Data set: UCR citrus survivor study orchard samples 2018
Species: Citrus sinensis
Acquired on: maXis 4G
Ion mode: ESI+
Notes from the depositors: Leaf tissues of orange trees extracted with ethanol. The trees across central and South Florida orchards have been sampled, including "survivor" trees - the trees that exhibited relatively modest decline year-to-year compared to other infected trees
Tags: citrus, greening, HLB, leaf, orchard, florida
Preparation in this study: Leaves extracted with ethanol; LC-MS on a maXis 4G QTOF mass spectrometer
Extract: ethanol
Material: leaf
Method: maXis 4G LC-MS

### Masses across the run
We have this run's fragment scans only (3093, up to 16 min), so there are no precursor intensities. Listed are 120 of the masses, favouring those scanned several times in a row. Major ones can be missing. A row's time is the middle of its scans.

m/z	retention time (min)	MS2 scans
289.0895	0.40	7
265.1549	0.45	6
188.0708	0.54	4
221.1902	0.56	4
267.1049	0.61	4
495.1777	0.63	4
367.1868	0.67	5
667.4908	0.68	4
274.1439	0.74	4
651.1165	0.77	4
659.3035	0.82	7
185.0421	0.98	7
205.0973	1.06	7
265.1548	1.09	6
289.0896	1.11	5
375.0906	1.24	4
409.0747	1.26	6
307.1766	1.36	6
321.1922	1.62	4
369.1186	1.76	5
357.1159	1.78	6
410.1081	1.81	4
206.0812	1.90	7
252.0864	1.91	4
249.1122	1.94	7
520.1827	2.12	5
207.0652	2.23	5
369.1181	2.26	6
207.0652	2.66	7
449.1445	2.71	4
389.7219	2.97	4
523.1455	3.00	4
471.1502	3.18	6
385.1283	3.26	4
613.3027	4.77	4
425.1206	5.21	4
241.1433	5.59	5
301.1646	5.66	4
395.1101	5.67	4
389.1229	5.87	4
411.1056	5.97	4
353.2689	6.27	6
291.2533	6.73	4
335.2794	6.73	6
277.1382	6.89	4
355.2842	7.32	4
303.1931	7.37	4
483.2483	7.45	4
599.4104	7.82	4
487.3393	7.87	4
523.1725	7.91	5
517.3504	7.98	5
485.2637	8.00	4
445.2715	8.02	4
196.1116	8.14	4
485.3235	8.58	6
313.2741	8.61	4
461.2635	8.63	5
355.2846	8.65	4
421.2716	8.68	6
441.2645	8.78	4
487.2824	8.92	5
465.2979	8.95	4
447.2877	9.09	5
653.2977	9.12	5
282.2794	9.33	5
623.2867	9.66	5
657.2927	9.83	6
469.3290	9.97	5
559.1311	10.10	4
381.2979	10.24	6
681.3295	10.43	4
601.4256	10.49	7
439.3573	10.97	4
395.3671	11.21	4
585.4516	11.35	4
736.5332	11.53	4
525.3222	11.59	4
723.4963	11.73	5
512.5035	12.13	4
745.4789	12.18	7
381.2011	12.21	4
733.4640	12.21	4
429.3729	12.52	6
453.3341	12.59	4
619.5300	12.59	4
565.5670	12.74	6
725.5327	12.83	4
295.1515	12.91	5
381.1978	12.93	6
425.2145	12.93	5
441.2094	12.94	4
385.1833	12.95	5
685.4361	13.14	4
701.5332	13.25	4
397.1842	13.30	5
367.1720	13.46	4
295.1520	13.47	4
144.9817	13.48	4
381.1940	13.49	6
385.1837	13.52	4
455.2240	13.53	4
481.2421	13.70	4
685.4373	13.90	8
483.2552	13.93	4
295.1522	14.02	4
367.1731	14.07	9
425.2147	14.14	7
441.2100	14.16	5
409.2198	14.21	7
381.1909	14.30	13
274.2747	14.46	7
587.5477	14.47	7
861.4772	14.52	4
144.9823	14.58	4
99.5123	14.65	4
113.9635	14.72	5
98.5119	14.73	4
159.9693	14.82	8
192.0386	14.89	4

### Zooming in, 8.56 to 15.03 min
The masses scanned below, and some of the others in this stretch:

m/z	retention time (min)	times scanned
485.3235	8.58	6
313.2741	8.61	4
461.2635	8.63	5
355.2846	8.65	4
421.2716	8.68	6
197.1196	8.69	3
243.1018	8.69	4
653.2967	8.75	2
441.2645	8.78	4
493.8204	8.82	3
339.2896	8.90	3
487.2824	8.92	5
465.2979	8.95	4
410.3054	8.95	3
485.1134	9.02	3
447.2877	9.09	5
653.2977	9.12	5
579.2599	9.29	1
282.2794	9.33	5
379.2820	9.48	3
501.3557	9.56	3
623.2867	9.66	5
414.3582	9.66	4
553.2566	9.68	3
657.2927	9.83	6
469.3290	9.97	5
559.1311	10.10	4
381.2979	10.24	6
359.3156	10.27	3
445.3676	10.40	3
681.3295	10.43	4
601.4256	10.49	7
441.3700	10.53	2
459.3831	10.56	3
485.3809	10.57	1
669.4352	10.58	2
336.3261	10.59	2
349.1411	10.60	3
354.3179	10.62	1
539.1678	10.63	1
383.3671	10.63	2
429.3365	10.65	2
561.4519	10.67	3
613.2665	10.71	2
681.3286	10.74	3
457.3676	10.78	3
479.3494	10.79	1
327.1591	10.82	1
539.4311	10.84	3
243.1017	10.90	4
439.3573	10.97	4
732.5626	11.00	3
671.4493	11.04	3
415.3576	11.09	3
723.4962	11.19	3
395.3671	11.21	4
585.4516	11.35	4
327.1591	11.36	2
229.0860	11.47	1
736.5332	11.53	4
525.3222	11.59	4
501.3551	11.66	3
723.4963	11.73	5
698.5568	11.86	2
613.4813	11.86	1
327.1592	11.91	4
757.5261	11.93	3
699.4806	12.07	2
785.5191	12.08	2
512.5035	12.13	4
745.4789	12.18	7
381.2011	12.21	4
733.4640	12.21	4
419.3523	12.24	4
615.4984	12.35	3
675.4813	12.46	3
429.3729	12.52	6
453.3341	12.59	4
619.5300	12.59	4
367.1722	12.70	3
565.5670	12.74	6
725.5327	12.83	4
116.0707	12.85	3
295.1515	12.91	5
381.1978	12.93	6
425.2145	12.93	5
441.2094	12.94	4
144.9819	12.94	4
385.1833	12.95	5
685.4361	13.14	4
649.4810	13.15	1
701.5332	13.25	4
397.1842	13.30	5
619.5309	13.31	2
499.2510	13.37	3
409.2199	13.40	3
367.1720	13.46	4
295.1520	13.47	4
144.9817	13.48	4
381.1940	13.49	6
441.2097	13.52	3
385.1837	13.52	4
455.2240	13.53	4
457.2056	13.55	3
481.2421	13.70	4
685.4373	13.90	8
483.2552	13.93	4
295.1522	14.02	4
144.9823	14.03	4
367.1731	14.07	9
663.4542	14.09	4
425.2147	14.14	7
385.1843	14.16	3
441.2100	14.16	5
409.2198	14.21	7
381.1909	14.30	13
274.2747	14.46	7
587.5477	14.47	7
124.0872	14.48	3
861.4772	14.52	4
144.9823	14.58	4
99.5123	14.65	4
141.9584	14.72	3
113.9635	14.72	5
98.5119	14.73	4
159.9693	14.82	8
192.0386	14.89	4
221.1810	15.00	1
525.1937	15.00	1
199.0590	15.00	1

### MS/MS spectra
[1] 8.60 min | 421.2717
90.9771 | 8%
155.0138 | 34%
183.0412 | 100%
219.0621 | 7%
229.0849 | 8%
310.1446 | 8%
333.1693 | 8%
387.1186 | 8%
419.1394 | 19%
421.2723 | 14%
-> Tentative composition C21H42O6P+. This scan alone may not settle the call. Estimated probability 0.79.
Chance of each structure for C21H41O6P [M+H]+: CCCCCCCCCCCCCCCC(=O)OC=CCOP(=O)(O)OCC, p=0.15; CCCCCCCC=CCCCCCCCCC1OCC(COP(=O)(O)O)O1, p=0.09; CPA(18:0/0:0), CCCCCCCCCCCCCCCCCC(=O)OCC1COP(=O)(O)O1, p=0.08; CCCCCCCCC=CCCCCCCCC1OCC(COP(=O)(O)O)O1, p=0.05; not listed, p=0.63
Annotated peaks: 183.0412 = C5H12O5P+; 421.2723 = C21H42O6P+ (precursor)

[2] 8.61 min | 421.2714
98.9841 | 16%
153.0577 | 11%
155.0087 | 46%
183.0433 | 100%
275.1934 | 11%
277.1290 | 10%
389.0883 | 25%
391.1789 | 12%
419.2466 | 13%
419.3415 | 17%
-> Tentative composition C21H42O6P+. This scan alone may not settle the call.

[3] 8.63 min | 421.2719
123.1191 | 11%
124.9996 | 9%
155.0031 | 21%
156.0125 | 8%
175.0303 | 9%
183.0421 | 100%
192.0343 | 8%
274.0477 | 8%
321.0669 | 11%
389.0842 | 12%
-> Tentative composition C21H42O6P+. This scan alone may not settle the call. Estimated probability 0.79.
Chance of each structure for C21H41O6P [M+H]+: CCCCCCCCCCCCCCCC(=O)OC=CCOP(=O)(O)OCC, p=0.15; CCCCCCCC=CCCCCCCCCC1OCC(COP(=O)(O)O)O1, p=0.09; CPA(18:0/0:0), CCCCCCCCCCCCCCCCCC(=O)OCC1COP(=O)(O)O1, p=0.08; CCCCCCCCC=CCCCCCCCC1OCC(COP(=O)(O)O)O1, p=0.05; not listed, p=0.63
Annotated peaks: 124.9996 = C2H6O4P+; 183.0421 = C5H12O5P+

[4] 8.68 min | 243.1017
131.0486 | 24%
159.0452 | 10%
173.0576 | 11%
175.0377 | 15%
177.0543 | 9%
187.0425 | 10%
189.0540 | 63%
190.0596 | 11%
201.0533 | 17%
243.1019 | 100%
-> Ion formula C15H15O3+; adduct and structure open. This scan alone may not settle the call. Estimated probability 0.97.
Chance of each structure for C15H16O4 [M+H-H2O]+: Auraptenol, C=C(C)C(O)Cc1c(OC)ccc2ccc(=O)oc12, p=0.18; Micromarin F, COc1ccc2ccc(=O)oc2c1CC=C(C)CO, p=0.08; Isomeranzin, COc1ccc2ccc(=O)oc2c1CC(=O)C(C)C, p=0.03; not listed, p=0.71
Annotated peaks: 131.0486 = C9H7O+; 177.0543 = C10H9O3+ (loss of C5H6); 189.0540 = C11H9O3+ (loss of C4H6); 243.1019 = C15H15O3+ (precursor)

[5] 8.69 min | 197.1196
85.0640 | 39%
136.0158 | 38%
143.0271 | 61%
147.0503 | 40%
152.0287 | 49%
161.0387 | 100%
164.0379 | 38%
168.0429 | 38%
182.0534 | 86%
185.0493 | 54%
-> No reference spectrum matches. Formula: undetermined.

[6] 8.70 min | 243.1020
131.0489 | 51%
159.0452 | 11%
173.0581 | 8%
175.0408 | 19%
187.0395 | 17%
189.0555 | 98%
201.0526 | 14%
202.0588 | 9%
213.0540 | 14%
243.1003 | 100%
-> Ion formula C15H15O3+; adduct and structure open. This scan alone may not settle the call.

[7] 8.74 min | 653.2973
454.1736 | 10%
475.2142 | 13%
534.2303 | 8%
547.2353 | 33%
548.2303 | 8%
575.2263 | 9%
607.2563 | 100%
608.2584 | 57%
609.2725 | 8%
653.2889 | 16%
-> C37H41N4O7+; most likely C37H40N4O7 as [M+H]+. No structure assigned.

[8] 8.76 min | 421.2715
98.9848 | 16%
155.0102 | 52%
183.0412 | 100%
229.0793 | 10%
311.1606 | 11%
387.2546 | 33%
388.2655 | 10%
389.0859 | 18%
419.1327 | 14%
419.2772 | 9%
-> Tentative composition C21H42O6P+. Estimated probability 0.58.
Annotated peaks: 98.9848 = H4O4P+; 155.0102 = C3H8O5P+; 183.0412 = C5H12O5P+; 311.1606 = C13H28O6P+

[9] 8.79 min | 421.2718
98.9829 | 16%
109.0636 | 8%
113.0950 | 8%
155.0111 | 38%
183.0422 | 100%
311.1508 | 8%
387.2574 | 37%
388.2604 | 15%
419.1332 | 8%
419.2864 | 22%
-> Tentative composition C21H42O6P+. This scan alone may not settle the call. Estimated probability 0.78.
Chance of each structure for C21H41O6P [M+H]+: CCCCCCCCCCCCCCCC(=O)OC=CCOP(=O)(O)OCC, p=0.15; CCCCCCCC=CCCCCCCCCC1OCC(COP(=O)(O)O)O1, p=0.09; CPA(18:0/0:0), CCCCCCCCCCCCCCCCCC(=O)OCC1COP(=O)(O)O1, p=0.08; CCCCCCCCC=CCCCCCCCC1OCC(COP(=O)(O)O)O1, p=0.05; not listed, p=0.63
Annotated peaks: 113.0950 = C7H13O+; 155.0111 = C3H8O5P+; 183.0422 = C5H12O5P+

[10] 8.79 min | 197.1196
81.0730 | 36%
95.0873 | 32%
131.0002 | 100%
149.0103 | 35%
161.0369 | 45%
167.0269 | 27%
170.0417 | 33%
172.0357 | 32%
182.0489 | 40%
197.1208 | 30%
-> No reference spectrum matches. Formula: undetermined.

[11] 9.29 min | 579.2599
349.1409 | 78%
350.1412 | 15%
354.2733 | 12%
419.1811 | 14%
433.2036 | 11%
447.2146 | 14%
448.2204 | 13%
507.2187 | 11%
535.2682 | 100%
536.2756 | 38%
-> Tentative composition C34H35N4O5+. Estimated probability 0.58. Likely class: Tetrapyrroles and derivatives.
Chance of each structure for C34H34N4O5 [M+H]+: C=Cc1c(C)c2[nH]c1=Cc1[nH]c(c(CC)c1C)C=c1[nH]c3c(c1C)C(=O)C(C(=O)O)C=3c1[nH]c(c(C)c1CCC(=O)O)C=2, p=0.28; not listed, p=0.72
Annotated peaks: 349.1409 = C20H19N3O3+•; 350.1412 = C24H18N2O+•; 433.2036 = C30H27NO2+•; 507.2187 = C34H27N4O+; 535.2682 = C33H35N4O3+ (loss of CO2)

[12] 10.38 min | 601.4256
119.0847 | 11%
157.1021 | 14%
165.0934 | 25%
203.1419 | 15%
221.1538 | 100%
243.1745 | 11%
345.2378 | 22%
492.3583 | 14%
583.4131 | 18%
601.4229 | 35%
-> Ion formula C40H57O4+; adduct and structure open. Estimated probability 0.97.
Annotated peaks: 119.0847 = C9H11+; 221.1538 = C14H21O2+; 243.1745 = C17H23O+; 492.3583 = C33H48O3+•; 583.4131 = C40H55O3+ (loss of H2O)

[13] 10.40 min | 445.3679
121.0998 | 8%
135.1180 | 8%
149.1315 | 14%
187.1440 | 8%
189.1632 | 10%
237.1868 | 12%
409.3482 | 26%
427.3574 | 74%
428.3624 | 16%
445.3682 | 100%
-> Ion formula C29H49O3+; adduct and structure open. Estimated probability 0.99.
Annotated peaks: 149.1315 = C11H17+; 189.1632 = C14H21+; 427.3574 = C29H47O2+ (loss of H2O); 445.3682 = C29H49O3+ (precursor)

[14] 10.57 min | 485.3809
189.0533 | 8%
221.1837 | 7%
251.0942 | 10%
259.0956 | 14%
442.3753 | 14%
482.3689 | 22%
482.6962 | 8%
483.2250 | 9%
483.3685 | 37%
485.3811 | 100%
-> Tentative composition C26H54NaO6+. Another ion of the same compound would help confirm this.

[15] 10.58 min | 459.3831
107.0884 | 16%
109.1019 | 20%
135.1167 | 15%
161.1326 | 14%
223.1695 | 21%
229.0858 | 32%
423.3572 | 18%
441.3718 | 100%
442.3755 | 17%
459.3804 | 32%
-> Ion formula C30H51O3+; adduct and structure open. Estimated probability 0.99.
Annotated peaks: 109.1019 = C8H13+; 135.1167 = C10H15+; 161.1326 = C12H17+; 223.1695 = C14H23O2+; 441.3718 = C30H49O2+ (loss of H2O); 459.3804 = C30H51O3+ (precursor)

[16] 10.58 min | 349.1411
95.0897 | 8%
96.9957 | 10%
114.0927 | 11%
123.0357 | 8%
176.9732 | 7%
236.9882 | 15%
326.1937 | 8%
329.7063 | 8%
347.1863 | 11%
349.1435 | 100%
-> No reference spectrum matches. Formula: undetermined.

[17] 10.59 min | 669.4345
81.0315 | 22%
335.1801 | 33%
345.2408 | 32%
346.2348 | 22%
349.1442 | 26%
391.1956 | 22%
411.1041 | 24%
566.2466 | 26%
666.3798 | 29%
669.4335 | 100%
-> Tentative composition C40H61O8+. This scan alone may not settle the call. Much of the strong signal is not assigned to this ion.

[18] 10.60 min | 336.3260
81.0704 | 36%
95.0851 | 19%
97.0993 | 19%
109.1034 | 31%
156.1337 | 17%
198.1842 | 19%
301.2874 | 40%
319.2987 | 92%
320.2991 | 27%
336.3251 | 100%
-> Tentatively the lipid FA 22:2 amide (C22H41NO, [M+H]+).

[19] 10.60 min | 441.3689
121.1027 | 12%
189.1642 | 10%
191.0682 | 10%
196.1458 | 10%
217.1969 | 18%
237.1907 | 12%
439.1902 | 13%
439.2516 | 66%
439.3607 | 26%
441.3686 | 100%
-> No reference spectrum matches. Formula: undetermined.

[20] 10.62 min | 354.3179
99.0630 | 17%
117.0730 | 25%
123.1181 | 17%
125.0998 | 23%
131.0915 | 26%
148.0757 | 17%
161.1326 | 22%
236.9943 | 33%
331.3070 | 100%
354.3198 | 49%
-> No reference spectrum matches. Formula: undetermined.

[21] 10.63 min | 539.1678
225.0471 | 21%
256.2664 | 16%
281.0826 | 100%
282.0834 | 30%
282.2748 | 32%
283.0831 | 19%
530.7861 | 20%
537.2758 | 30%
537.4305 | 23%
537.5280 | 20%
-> Ion formula C30H28NaO8+; adduct and structure open. This scan alone may not settle the call. Much of the strong signal is not assigned to this ion.

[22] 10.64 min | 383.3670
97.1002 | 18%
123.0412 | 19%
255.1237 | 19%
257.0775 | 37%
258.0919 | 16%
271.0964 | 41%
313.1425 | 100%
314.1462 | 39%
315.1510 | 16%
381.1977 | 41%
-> Tentative composition C28H47+. The call may need more than this one scan. Much of the strong signal is not assigned to this ion.

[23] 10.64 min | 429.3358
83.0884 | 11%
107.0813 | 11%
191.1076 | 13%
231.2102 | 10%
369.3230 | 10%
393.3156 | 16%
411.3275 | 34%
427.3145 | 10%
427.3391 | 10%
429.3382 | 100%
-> Ion formula C28H45O3+; adduct and structure open.

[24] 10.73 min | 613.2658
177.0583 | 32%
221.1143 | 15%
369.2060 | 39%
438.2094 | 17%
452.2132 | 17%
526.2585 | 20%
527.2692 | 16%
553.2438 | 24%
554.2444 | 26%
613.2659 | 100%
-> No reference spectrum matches. Formula: undetermined. Neutral losses: C2H4O2 to 553.2438.

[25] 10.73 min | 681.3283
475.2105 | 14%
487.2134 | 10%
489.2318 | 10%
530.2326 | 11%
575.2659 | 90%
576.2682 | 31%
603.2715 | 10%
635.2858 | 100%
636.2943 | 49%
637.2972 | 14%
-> Tentative composition C39H45N4O7+. Estimated probability 0.65.
Annotated peaks: 475.2105 = C29H31O6+; 487.2134 = C31H27N4O2+; 489.2318 = C36H29N2+; 530.2326 = C35H32NO4+; 575.2659 = C35H35N4O4+; 635.2858 = C37H39N4O6+ (loss of C2H6O)

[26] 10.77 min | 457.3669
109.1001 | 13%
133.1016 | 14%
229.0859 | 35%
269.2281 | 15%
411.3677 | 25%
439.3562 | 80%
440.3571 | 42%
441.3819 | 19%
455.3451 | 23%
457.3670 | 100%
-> Ion formula C30H49O3+; adduct and structure open.

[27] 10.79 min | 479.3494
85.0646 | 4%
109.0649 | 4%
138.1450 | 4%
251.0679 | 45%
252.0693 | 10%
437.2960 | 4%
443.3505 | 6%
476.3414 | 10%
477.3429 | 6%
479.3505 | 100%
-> Ion formula C30H48NaO3+; adduct and structure open. Another ion of the same compound would help confirm this.

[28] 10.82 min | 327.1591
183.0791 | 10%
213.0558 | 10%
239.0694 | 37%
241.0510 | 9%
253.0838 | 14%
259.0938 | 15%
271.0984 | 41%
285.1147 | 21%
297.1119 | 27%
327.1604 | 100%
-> Ion formula C20H23O4+; adduct and structure open. This scan alone may not settle the call.

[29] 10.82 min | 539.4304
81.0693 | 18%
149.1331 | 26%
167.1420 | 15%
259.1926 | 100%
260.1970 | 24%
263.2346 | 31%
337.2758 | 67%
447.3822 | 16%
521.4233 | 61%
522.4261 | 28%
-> Tentative composition C32H59O6+. This scan alone may not settle the call.

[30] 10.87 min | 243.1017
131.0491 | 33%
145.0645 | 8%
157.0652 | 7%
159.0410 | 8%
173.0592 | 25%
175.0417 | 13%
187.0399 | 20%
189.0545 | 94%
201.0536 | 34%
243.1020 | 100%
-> Ion formula C15H15O3+; adduct and structure open. Estimated probability 1.00. Likely class: Coumarins and derivatives.
Annotated peaks: 131.0491 = C9H7O+; 145.0645 = C10H9O+ (loss of C5H6O2); 157.0652 = C11H9O+ (loss of C4H6O2); 173.0592 = C11H9O2+ (loss of C4H6O); 189.0545 = C11H9O3+ (loss of C4H6); 201.0536 = C12H9O3+ (loss of C3H6); 243.1020 = C15H15O3+ (precursor)

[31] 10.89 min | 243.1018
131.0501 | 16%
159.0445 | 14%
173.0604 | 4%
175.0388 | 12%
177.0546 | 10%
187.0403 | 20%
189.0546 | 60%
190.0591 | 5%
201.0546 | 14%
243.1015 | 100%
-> Ion formula C15H15O3+; adduct and structure open. Estimated probability 1.00. Likely class: Coumarins and derivatives.
Annotated peaks: 159.0445 = C10H7O2+ (loss of C5H8O); 173.0604 = C11H9O2+ (loss of C4H6O); 175.0388 = C10H7O3+ (loss of C5H8); 177.0546 = C10H9O3+ (loss of C5H6); 189.0546 = C11H9O3+ (loss of C4H6); 201.0546 = C12H9O3+ (loss of C3H6); 243.1015 = C15H15O3+ (precursor)

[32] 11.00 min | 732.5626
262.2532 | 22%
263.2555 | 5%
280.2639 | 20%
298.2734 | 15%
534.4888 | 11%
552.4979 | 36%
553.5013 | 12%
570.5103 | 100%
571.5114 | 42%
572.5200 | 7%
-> C40H78NO10+; most likely C40H77NO10 as [M+H]+. No structure assigned. Estimated probability 0.96. Likely class: Sphingolipids.
Annotated peaks: 262.2532 = C18H32N+; 280.2639 = C18H34NO+; 298.2734 = C18H36NO2+; 534.4888 = C34H64NO3+; 552.4979 = C34H66NO4+; 570.5103 = C34H68NO5+

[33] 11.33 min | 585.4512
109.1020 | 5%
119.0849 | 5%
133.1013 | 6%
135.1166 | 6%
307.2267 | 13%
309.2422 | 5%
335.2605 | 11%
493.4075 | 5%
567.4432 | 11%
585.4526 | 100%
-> Tentative composition C37H61O5+.
Annotated peaks: 109.1020 = C8H13+; 119.0849 = C9H11+; 133.1013 = C10H13+; 135.1166 = C10H15+; 307.2267 = C19H31O3+; 309.2422 = C19H33O3+; 585.4526 = C37H61O5+ (precursor)

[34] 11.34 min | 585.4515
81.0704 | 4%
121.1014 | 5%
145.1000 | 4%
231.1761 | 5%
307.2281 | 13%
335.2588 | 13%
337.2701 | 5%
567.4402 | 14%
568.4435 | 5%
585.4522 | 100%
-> Tentative composition C37H61O5+.
Annotated peaks: 81.0704 = C6H9+; 121.1014 = C9H13+; 335.2588 = C21H35O3+; 567.4402 = C37H59O4+ (loss of H2O); 585.4522 = C37H61O5+ (precursor)

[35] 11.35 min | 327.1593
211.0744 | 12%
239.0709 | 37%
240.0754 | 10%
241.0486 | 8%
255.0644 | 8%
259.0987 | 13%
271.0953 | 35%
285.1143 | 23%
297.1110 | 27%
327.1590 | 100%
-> C20H23O4+; most likely C20H22O4 as [M+H]+. No structure assigned. Estimated probability 0.95.
Chance of each structure for C20H22O4 [M+H]+: Dentatin, C=CC(C)(C)c1c2c(c(OC)c3ccc(=O)oc13)C=CC(C)(C)O2, p=0.29; C=CC(C)(C)c1c(OC)c2c(c3ccc(=O)oc13)OC(C)(C)C=C2, p=0.17; not listed, p=0.54
Annotated peaks: 211.0744 = C14H11O2+; 239.0709 = C15H11O3+ (loss of C5H12O); 241.0486 = C14H9O4+ (loss of C6H14); 255.0644 = C15H11O4+ (loss of C5H12); 271.0953 = C16H15O4+ (loss of C4H8); 297.1110 = C18H17O4+ (loss of C2H6); 327.1590 = C20H23O4+ (precursor)

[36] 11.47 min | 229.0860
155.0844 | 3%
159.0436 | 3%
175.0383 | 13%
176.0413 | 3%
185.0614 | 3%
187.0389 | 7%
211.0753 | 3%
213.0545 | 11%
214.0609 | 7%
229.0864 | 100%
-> C14H13O3+; most likely C14H12O3 as [M+H]+. No structure assigned. Estimated probability 0.96.
Chance of each structure for C14H12O3 [M+H]+: Seselin, CC1(C)C=Cc2c(ccc3ccc(=O)oc23)O1, p=0.19; Xanthyletin, CC1(C)C=Cc2cc3ccc(=O)oc3cc2O1, p=0.11; not listed, p=0.70
Annotated peaks: 155.0844 = C12H11+ (loss of C2H2O3); 159.0436 = C10H7O2+ (loss of C4H6O); 175.0383 = C10H7O3+ (loss of C4H6); 187.0389 = C11H7O3+ (loss of C3H6); 211.0753 = C14H11O2+ (loss of H2O); 213.0545 = C13H9O3+ (loss of CH4); 229.0864 = C14H13O3+ (precursor)

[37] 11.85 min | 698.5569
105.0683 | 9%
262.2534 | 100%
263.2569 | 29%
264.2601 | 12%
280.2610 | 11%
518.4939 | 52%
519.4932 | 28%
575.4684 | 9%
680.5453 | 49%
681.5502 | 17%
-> C40H76NO8+; most likely C40H75NO8 as [M+H]+. No structure assigned. Estimated probability 0.93.
Annotated peaks: 262.2534 = C18H32N+; 518.4939 = C34H64NO2+; 519.4932 = C38H63+; 680.5453 = C40H74NO7+ (loss of H2O)

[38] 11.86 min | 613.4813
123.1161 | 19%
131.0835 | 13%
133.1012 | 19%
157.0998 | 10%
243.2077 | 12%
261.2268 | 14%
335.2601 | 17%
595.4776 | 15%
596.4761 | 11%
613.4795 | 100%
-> Tentative composition C39H65O5+.

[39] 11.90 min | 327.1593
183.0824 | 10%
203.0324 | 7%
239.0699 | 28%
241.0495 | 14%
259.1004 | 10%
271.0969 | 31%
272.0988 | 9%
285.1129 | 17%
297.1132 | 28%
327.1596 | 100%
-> C20H23O4+; most likely C20H22O4 as [M+H]+. No structure assigned. Estimated probability 0.96.
Chance of each structure for C20H22O4 [M+H]+: Dentatin, C=CC(C)(C)c1c2c(c(OC)c3ccc(=O)oc13)C=CC(C)(C)O2, p=0.29; C=CC(C)(C)c1c(OC)c2c(c3ccc(=O)oc13)OC(C)(C)C=C2, p=0.17; not listed, p=0.54
Annotated peaks: 239.0699 = C15H11O3+ (loss of C5H12O); 241.0495 = C14H9O4+ (loss of C6H14); 271.0969 = C16H15O4+ (loss of C4H8); 285.1129 = C17H17O4+ (loss of C3H6); 327.1596 = C20H23O4+ (precursor)

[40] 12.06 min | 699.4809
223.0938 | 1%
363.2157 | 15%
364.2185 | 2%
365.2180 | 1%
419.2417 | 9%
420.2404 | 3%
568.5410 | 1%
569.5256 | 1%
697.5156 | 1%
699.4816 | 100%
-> Ion formula C40H68NaO8+; adduct and structure open. Estimated probability 0.93.
Annotated peaks: 223.0938 = C10H16NaO4+; 363.2157 = C21H31O5+; 419.2417 = C24H35O6+; 699.4816 = C40H68NaO8+ (precursor)

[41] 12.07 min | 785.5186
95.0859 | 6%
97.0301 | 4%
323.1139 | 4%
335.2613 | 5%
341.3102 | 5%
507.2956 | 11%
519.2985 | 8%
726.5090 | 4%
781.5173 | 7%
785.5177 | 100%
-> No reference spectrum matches. Formula: undetermined. Low-mass fragments fit 95.0859 C7H11+.

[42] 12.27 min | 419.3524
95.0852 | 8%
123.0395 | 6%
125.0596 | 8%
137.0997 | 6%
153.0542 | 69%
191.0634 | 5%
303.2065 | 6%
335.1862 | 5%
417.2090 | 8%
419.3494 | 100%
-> Ion formula C27H47O3+; adduct and structure open. Estimated probability 0.93. Likely class: Prenol lipids.
Annotated peaks: 95.0852 = C7H11+; 125.0596 = C7H9O2+; 153.0542 = C8H9O3+; 419.3494 = C27H47O3+ (precursor)

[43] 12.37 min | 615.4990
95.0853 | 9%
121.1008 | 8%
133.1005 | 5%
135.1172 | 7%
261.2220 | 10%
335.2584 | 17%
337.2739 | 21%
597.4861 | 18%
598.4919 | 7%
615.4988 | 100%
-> Ion formula C39H67O5+; adduct and structure open. Estimated probability 1.00. Likely class: Glycerolipids.
Annotated peaks: 95.0853 = C7H11+; 121.1008 = C9H13+; 133.1005 = C10H13+; 135.1172 = C10H15+; 261.2220 = C18H29O+; 335.2584 = C21H35O3+; 337.2739 = C21H37O3+; 597.4861 = C39H65O4+ (loss of H2O); 615.4988 = C39H67O5+ (precursor)

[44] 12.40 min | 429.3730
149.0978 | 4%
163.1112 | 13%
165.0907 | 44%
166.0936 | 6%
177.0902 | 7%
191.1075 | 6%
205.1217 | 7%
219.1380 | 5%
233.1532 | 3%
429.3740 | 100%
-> Ion formula C29H49O2+; adduct and structure open. Estimated probability 0.98. Likely class: Prenol lipids.
Chance of each structure for C29H48O2 [M+H]+: Cc1c(C)c2c(c(C)c1O)CCC(C)(C=CCC(C)CCCC(C)CCCC(C)C)O2, p=0.26; not listed, p=0.74
Annotated peaks: 163.1112 = C11H15O+; 165.0907 = C10H13O2+; 177.0902 = C11H13O2+; 191.1075 = C12H15O2+; 205.1217 = C13H17O2+; 219.1380 = C14H19O2+; 233.1532 = C15H21O2+; 429.3740 = C29H49O2+ (precursor)

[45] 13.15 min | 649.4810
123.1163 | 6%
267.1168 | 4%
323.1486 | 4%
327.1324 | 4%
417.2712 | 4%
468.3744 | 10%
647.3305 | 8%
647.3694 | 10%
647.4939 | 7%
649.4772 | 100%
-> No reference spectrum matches. Formula: undetermined. Low-mass fragments fit 123.1163 C9H15+.

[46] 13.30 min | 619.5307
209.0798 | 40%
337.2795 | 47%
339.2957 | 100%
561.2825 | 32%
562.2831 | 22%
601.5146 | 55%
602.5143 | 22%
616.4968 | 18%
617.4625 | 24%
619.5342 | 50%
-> Tentative composition C39H71O5+. Much of the strong signal is not assigned to this ion.

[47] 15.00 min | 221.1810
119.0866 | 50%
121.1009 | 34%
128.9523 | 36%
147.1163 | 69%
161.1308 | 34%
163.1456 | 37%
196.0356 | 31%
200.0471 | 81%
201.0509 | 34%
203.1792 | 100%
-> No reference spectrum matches. Formula: undetermined.

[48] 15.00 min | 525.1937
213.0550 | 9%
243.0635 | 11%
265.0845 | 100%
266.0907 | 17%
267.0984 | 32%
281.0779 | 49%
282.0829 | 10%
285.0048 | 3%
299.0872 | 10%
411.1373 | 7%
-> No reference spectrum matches. Formula: undetermined.

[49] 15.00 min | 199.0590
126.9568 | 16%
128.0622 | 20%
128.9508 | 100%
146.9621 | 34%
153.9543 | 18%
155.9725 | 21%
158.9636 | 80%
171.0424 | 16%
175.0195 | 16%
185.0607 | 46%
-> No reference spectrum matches. Formula: undetermined.

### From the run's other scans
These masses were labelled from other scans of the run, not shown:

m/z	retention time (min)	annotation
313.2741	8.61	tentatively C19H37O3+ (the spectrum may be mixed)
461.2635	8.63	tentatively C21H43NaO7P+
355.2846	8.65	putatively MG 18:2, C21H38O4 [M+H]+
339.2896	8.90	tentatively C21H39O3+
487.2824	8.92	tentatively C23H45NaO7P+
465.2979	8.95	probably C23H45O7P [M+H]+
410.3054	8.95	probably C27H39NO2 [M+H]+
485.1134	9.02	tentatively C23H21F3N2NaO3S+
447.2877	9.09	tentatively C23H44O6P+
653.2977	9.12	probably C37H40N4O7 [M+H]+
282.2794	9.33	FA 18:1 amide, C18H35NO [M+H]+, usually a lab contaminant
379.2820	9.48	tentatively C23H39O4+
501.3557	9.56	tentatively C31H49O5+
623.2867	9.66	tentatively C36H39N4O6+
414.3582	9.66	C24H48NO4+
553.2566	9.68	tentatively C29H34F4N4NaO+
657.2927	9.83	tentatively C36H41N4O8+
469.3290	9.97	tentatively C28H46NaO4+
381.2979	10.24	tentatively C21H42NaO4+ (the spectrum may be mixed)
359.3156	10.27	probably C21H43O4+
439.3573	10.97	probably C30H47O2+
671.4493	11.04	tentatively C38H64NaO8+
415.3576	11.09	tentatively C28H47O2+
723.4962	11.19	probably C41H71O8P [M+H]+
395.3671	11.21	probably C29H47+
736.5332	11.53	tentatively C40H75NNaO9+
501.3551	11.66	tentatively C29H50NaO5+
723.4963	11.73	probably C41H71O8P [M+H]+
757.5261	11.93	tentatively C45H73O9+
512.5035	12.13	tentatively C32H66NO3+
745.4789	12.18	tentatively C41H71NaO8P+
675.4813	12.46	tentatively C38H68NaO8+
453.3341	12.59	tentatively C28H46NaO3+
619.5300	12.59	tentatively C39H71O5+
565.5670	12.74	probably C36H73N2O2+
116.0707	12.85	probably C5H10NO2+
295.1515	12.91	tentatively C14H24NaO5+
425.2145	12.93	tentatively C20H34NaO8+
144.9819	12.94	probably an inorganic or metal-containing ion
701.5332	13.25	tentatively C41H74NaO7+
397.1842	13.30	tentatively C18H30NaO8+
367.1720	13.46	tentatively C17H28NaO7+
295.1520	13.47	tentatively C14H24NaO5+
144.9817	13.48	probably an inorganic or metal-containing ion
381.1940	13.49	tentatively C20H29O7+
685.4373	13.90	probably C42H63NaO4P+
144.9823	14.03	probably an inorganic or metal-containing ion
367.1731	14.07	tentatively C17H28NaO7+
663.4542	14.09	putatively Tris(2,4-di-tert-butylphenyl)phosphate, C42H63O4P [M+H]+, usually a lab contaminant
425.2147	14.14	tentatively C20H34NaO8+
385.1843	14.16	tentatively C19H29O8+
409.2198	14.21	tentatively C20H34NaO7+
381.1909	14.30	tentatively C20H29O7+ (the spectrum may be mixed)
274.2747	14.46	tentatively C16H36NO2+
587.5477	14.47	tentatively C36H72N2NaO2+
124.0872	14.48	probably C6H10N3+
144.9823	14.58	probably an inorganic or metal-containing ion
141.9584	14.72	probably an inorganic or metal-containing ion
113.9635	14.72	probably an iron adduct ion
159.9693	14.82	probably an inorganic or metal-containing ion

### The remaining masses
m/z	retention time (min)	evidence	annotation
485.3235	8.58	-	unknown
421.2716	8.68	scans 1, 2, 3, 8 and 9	tentatively C21H42O6P+
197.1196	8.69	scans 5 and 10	unknown
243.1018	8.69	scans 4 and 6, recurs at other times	probably C15H15O3+ (perhaps background, or a peak's tail)
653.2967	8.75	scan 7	probably C37H40N4O7 [M+H]+
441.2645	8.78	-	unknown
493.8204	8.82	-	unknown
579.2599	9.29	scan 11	tentatively C34H35N4O5+
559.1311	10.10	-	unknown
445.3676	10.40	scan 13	C29H49O3+
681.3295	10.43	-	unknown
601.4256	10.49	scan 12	C40H57O4+
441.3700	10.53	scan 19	unknown
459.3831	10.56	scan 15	C30H51O3+
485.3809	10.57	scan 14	tentatively C26H54NaO6+
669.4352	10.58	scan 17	tentatively C40H61O8+ (the spectrum may be mixed)
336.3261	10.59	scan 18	tentatively FA 22:2 amide, C22H41NO [M+H]+, usually a lab contaminant
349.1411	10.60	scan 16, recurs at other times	unknown (perhaps background, or a peak's tail)
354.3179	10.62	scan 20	unknown
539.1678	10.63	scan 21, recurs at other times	probably C30H28NaO8+ (the spectrum may be mixed) (perhaps background, or a peak's tail)
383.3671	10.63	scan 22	tentatively C28H47+ (the spectrum may be mixed)
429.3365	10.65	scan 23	probably C28H45O3+
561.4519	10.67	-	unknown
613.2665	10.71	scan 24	unknown
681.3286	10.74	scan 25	tentatively C39H45N4O7+
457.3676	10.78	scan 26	probably C30H49O3+
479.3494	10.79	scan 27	probably C30H48NaO3+
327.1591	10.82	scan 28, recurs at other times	probably C20H23O4+ (perhaps background, or a peak's tail)
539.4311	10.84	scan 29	tentatively C32H59O6+
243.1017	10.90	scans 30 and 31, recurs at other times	C15H15O3+ (perhaps background, or a peak's tail)
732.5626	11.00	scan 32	probably C40H77NO10 [M+H]+
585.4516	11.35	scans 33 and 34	tentatively C37H61O5+
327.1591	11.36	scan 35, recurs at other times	probably C20H22O4 [M+H]+ (perhaps background, or a peak's tail)
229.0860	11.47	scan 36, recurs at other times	probably C14H12O3 [M+H]+ (perhaps background, or a peak's tail)
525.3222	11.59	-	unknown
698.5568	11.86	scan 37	probably C40H75NO8 [M+H]+
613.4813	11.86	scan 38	tentatively C39H65O5+
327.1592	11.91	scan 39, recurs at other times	probably C20H22O4 [M+H]+ (perhaps background, or a peak's tail)
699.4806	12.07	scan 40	C40H68NaO8+
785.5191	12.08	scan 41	unknown
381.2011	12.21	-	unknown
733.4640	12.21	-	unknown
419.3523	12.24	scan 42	C27H47O3+
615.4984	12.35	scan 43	C39H67O5+
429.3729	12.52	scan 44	C29H49O2+
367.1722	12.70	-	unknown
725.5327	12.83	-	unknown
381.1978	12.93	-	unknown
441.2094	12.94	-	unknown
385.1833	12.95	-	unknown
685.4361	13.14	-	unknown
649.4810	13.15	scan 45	unknown
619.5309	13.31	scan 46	tentatively C39H71O5+ (the spectrum may be mixed)
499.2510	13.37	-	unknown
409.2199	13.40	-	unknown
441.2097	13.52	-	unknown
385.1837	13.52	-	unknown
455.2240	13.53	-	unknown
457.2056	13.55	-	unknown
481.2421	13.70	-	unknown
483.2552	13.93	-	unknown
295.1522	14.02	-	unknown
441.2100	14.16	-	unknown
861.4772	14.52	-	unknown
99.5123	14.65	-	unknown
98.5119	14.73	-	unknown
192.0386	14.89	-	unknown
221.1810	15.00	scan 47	unknown
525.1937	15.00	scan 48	unknown
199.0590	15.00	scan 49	unknown